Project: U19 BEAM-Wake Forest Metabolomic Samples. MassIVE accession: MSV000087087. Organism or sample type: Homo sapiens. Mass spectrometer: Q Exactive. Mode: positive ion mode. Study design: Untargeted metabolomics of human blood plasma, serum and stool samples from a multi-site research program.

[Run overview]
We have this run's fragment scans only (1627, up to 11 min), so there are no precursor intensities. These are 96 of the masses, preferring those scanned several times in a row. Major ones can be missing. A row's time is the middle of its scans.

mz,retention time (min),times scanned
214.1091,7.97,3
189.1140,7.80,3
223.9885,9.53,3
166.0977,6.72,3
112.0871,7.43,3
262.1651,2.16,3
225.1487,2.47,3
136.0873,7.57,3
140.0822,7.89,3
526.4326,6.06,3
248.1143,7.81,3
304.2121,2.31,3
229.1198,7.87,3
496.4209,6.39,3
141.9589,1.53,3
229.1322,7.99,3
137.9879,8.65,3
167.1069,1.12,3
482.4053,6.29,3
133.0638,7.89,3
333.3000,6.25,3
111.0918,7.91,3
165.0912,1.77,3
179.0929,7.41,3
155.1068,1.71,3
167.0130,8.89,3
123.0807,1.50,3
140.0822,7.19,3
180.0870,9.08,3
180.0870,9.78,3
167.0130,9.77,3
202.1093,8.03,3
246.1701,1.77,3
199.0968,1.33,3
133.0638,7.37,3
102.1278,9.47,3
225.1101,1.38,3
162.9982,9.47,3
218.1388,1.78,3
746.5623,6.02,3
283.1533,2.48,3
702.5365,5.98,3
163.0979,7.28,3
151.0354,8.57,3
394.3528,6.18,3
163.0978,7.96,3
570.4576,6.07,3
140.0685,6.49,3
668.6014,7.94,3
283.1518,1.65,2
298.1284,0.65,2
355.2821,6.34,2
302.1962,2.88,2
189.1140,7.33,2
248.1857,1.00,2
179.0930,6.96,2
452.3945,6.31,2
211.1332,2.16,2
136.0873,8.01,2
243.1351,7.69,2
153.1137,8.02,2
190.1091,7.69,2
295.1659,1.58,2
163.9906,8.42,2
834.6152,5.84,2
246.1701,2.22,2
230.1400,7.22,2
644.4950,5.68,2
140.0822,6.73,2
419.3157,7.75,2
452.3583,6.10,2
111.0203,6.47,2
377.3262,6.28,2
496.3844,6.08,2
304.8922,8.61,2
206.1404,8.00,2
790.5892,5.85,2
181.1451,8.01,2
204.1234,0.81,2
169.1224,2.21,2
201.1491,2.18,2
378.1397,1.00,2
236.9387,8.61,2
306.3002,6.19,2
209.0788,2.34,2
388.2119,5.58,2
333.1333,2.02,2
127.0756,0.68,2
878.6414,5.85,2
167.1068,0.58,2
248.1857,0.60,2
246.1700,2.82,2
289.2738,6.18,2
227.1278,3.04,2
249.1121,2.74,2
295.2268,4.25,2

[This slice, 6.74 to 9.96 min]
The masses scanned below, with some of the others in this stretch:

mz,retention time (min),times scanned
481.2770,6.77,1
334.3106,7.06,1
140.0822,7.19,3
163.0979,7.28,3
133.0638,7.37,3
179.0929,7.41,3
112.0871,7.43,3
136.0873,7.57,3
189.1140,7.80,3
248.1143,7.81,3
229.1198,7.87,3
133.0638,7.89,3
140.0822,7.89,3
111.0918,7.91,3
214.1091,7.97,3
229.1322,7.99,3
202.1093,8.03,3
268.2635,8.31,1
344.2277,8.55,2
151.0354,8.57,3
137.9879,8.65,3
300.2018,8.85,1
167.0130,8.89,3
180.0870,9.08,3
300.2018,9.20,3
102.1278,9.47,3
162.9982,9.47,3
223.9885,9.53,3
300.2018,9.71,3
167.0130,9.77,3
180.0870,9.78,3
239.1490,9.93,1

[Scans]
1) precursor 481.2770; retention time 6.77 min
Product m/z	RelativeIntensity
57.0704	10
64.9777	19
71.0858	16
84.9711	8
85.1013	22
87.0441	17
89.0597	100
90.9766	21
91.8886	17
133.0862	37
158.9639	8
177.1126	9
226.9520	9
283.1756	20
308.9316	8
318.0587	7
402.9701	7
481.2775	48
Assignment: C24H42NaO8+; most likely C24H42O8 as [M+Na]+. No structure assigned. (p = 0.89). Class: Carboxylic acids and derivatives. Another ion of the same compound would help confirm this.
Peaks:
- 481.2775: C24H42NaO8+ (precursor)
- 283.1756: C12H27O7+
- 177.1126: C8H17O4+
- 133.0862: C6H13O3+
- 89.0597: C4H9O2+
- 87.0441: C4H7O2+
- 85.1013: C6H13+
- 71.0858: C5H11+
- 57.0704: C4H9+

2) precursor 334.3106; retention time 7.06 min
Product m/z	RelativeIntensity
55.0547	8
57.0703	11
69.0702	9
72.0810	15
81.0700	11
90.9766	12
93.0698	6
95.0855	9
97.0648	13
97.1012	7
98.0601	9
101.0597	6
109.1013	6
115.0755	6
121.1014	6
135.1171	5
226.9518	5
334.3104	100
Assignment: Ion formula C22H40NO+; adduct and structure open. This scan alone may not settle the call. (p = 0.98).
Peaks:
- 334.3104: C22H40NO+ (precursor)
- 135.1171: C10H15+
- 121.1014: C9H13+
- 109.1013: C8H13+
- 98.0601: C5H8NO+
- 97.1012: C7H13+
- 97.0648: C6H9O+
- 95.0855: C7H11+
- 93.0698: C7H9+
- 81.0700: C6H9+
- 72.0810: C4H10N+
- 69.0702: C5H9+
- 57.0703: C4H9+
- 55.0547: C4H7+

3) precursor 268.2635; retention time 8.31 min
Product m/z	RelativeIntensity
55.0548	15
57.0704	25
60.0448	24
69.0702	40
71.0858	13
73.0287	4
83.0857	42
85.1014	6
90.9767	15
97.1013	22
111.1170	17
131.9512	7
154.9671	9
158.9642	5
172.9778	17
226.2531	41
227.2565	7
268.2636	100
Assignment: Ion formula C17H34NO+; adduct and structure open. (p = 0.99).
Possible structures (probability):
- CCCCCCCCCCCCC(O)C(C)NC(C)=O as [M+H-H2O]+ (in silico): 5%
- N-[(E)-pentadec-2-enyl]acetamide, CCCCCCCCCCCCC=CCNC(C)=O as [M+H]+: 4%
- CCCCCCCCCCCCCC(O)CNC(C)=O as [M+H-H2O]+ (in silico): 3%
- something else: 88%
Peaks:
- 268.2636: C17H34NO+ (precursor)
- 226.2531: C15H32N+ loss of C2H2O
- 111.1170: C8H15+
- 97.1013: C7H13+
- 85.1014: C6H13+
- 83.0857: C6H11+
- 71.0858: C5H11+
- 69.0702: C5H9+
- 60.0448: C2H6NO+
- 57.0704: C4H9+
- 55.0548: C4H7+

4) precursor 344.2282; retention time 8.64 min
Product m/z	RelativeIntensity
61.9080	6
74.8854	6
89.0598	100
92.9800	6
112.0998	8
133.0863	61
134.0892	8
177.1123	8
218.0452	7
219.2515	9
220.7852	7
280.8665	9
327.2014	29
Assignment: [M+NH4]+ of C14H30O8: heptaethylene glycol, OCCOCCOCCOCCOCCOCCOCCO, or an isomer much like it. (p = 0.95). Class: Organooxygen compounds.
Possible structures for C14H30O8 [M+NH4]+ (probability):
- heptaethylene glycol, OCCOCCOCCOCCOCCOCCOCCO: 46%
- something else: 54%
Peaks:
- 327.2014: C14H31O8+ loss of NH3
- 177.1123: C8H17O4+
- 133.0863: C6H13O3+
- 89.0598: C4H9O2+

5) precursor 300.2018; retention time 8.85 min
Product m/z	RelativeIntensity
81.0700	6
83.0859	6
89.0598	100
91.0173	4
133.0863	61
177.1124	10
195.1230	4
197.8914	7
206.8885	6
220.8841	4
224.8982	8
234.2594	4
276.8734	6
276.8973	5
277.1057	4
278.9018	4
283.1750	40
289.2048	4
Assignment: [M+NH4]+ of C12H26O7: Hexaethylene glycol, OCCOCCOCCOCCOCCOCCO, or an isomer much like it. (p = 0.91). Class: Organooxygen compounds.
Possible structures for C12H26O7 [M+NH4]+ (probability):
- Hexaethylene glycol, OCCOCCOCCOCCOCCOCCO: 45%
- something else: 55%
Peaks:
- 283.1750: C12H27O7+ loss of NH3
- 195.1230: C8H19O5+
- 133.0863: C6H13O3+
- 89.0598: C4H9O2+
- 83.0859: C6H11+
- 81.0700: C6H9+

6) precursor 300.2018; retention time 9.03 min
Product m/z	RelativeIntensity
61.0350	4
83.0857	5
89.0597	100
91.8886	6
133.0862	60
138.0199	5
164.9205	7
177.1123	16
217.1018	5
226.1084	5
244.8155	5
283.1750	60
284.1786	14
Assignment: [M+NH4]+ of C12H26O7: Hexaethylene glycol, OCCOCCOCCOCCOCCOCCO, or an isomer much like it. (p = 0.92). Class: Organooxygen compounds.
Possible structures for C12H26O7 [M+NH4]+ (probability):
- Hexaethylene glycol, OCCOCCOCCOCCOCCOCCO: 46%
- something else: 54%
Peaks:
- 283.1750: C12H27O7+ loss of NH3
- 133.0862: C6H13O3+
- 89.0597: C4H9O2+
- 83.0857: C6H11+

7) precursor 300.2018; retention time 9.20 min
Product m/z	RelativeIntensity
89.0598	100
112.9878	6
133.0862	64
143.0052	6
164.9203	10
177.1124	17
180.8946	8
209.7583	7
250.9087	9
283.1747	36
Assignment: [M+NH4]+ of C12H26O7: Hexaethylene glycol, OCCOCCOCCOCCOCCOCCO, or an isomer much like it. (p = 0.92). Class: Organooxygen compounds.
Possible structures for C12H26O7 [M+NH4]+ (probability):
- Hexaethylene glycol, OCCOCCOCCOCCOCCOCCO: 46%
- something else: 54%
Peaks:
- 283.1747: C12H27O7+ loss of NH3
- 133.0862: C6H13O3+
- 89.0598: C4H9O2+

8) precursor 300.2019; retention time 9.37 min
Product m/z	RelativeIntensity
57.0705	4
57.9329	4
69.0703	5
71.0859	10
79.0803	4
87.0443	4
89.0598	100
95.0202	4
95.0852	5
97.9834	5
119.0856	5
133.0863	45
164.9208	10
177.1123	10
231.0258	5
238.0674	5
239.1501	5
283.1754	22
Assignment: [M+NH4]+ of C12H26O7: Hexaethylene glycol, OCCOCCOCCOCCOCCOCCO, or an isomer much like it. (p = 0.90). Class: Organooxygen compounds.
Possible structures for C12H26O7 [M+NH4]+ (probability):
- Hexaethylene glycol, OCCOCCOCCOCCOCCOCCO: 45%
- something else: 55%
Peaks:
- 283.1754: C12H27O7+ loss of NH3
- 239.1501: C10H23O6+ loss of C2H7NO
- 133.0863: C6H13O3+
- 119.0856: C9H11+
- 95.0852: C7H11+
- 89.0598: C4H9O2+
- 87.0443: C4H7O2+
- 71.0859: C5H11+
- 69.0703: C5H9+
- 57.0705: C4H9+

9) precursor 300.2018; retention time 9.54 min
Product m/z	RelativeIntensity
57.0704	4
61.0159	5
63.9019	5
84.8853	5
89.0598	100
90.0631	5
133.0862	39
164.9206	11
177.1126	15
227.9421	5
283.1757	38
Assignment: [M+NH4]+ of C12H26O7: Hexaethylene glycol, OCCOCCOCCOCCOCCOCCO, or an isomer much like it. (p = 0.92). Class: Organooxygen compounds.
Possible structures for C12H26O7 [M+NH4]+ (probability):
- Hexaethylene glycol, OCCOCCOCCOCCOCCOCCO: 46%
- something else: 54%
Peaks:
- 283.1757: C12H27O7+ loss of NH3
- 133.0862: C6H13O3+
- 89.0598: C4H9O2+
- 57.0704: C4H9+

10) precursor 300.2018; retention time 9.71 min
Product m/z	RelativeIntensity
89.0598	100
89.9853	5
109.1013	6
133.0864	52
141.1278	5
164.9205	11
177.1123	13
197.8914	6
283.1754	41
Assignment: [M+NH4]+ of C12H26O7: Hexaethylene glycol, OCCOCCOCCOCCOCCOCCO, or an isomer much like it. (p = 0.93). Class: Organooxygen compounds.
Possible structures for C12H26O7 [M+NH4]+ (probability):
- Hexaethylene glycol, OCCOCCOCCOCCOCCOCCO: 46%
- something else: 54%
Peaks:
- 283.1754: C12H27O7+ loss of NH3
- 141.1278: C9H17O+
- 133.0864: C6H13O3+
- 109.1013: C8H13+
- 89.0598: C4H9O2+

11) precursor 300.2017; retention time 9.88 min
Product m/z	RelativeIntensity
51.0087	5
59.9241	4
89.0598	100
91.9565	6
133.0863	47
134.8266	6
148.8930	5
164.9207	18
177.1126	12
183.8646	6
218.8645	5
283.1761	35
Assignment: [M+NH4]+ of C12H26O7: Hexaethylene glycol, OCCOCCOCCOCCOCCOCCO, or an isomer much like it. (p = 0.97). Class: Organooxygen compounds.
Possible structures for C12H26O7 [M+NH4]+ (probability):
- Hexaethylene glycol, OCCOCCOCCOCCOCCOCCO: 48%
- something else: 52%
Peaks:
- 283.1761: C12H27O7+ loss of NH3
- 133.0863: C6H13O3+
- 89.0598: C4H9O2+

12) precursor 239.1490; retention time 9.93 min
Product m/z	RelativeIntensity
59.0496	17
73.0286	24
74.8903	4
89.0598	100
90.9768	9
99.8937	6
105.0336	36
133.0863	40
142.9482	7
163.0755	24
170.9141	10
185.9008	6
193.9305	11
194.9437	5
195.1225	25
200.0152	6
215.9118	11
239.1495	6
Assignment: C10H23O6+; most likely C10H22O6 as [M+H]+. No structure assigned. (p = 0.96). Class: Organooxygen compounds.
Peaks:
- 239.1495: C10H23O6+ (precursor)
- 195.1225: C8H19O5+ loss of C2H4O
- 133.0863: C6H13O3+
- 105.0336: C7H5O+
- 89.0598: C4H9O2+
- 73.0286: C3H5O2+
- 59.0496: C3H7O+

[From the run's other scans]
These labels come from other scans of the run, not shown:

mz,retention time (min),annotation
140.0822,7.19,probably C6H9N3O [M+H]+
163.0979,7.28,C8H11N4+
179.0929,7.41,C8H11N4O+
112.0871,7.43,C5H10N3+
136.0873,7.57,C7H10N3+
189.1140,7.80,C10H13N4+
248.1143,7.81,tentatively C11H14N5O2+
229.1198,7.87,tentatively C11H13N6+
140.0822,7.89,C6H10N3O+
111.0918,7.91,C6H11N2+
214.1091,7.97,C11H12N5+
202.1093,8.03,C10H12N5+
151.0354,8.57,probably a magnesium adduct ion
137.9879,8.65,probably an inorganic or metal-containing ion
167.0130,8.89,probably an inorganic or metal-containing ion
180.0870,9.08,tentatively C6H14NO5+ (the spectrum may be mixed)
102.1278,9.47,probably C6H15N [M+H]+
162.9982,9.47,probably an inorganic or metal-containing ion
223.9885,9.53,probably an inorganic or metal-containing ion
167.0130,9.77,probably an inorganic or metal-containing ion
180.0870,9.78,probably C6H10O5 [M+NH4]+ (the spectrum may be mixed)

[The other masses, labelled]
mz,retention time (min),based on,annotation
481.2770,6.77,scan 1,probably C24H42O8 [M+Na]+
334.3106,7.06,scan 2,probably C22H40NO+
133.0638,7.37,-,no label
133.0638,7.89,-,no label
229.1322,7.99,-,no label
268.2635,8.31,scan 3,C17H34NO+
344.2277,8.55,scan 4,"heptaethylene glycol or an isomer, C14H30O8 [M+NH4]+, usually a lab contaminant"
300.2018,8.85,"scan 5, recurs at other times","Hexaethylene glycol or an isomer, C12H26O7 [M+NH4]+, usually a lab contaminant (perhaps background, or a peak's tail)"
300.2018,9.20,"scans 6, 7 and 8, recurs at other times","Hexaethylene glycol or an isomer, C12H26O7 [M+NH4]+, usually a lab contaminant (perhaps background, or a peak's tail)"
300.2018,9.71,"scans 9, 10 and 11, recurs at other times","Hexaethylene glycol or an isomer, C12H26O7 [M+NH4]+, usually a lab contaminant (perhaps background, or a peak's tail)"
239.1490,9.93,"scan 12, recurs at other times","probably C10H22O6 [M+H]+ (perhaps background, or a peak's tail)"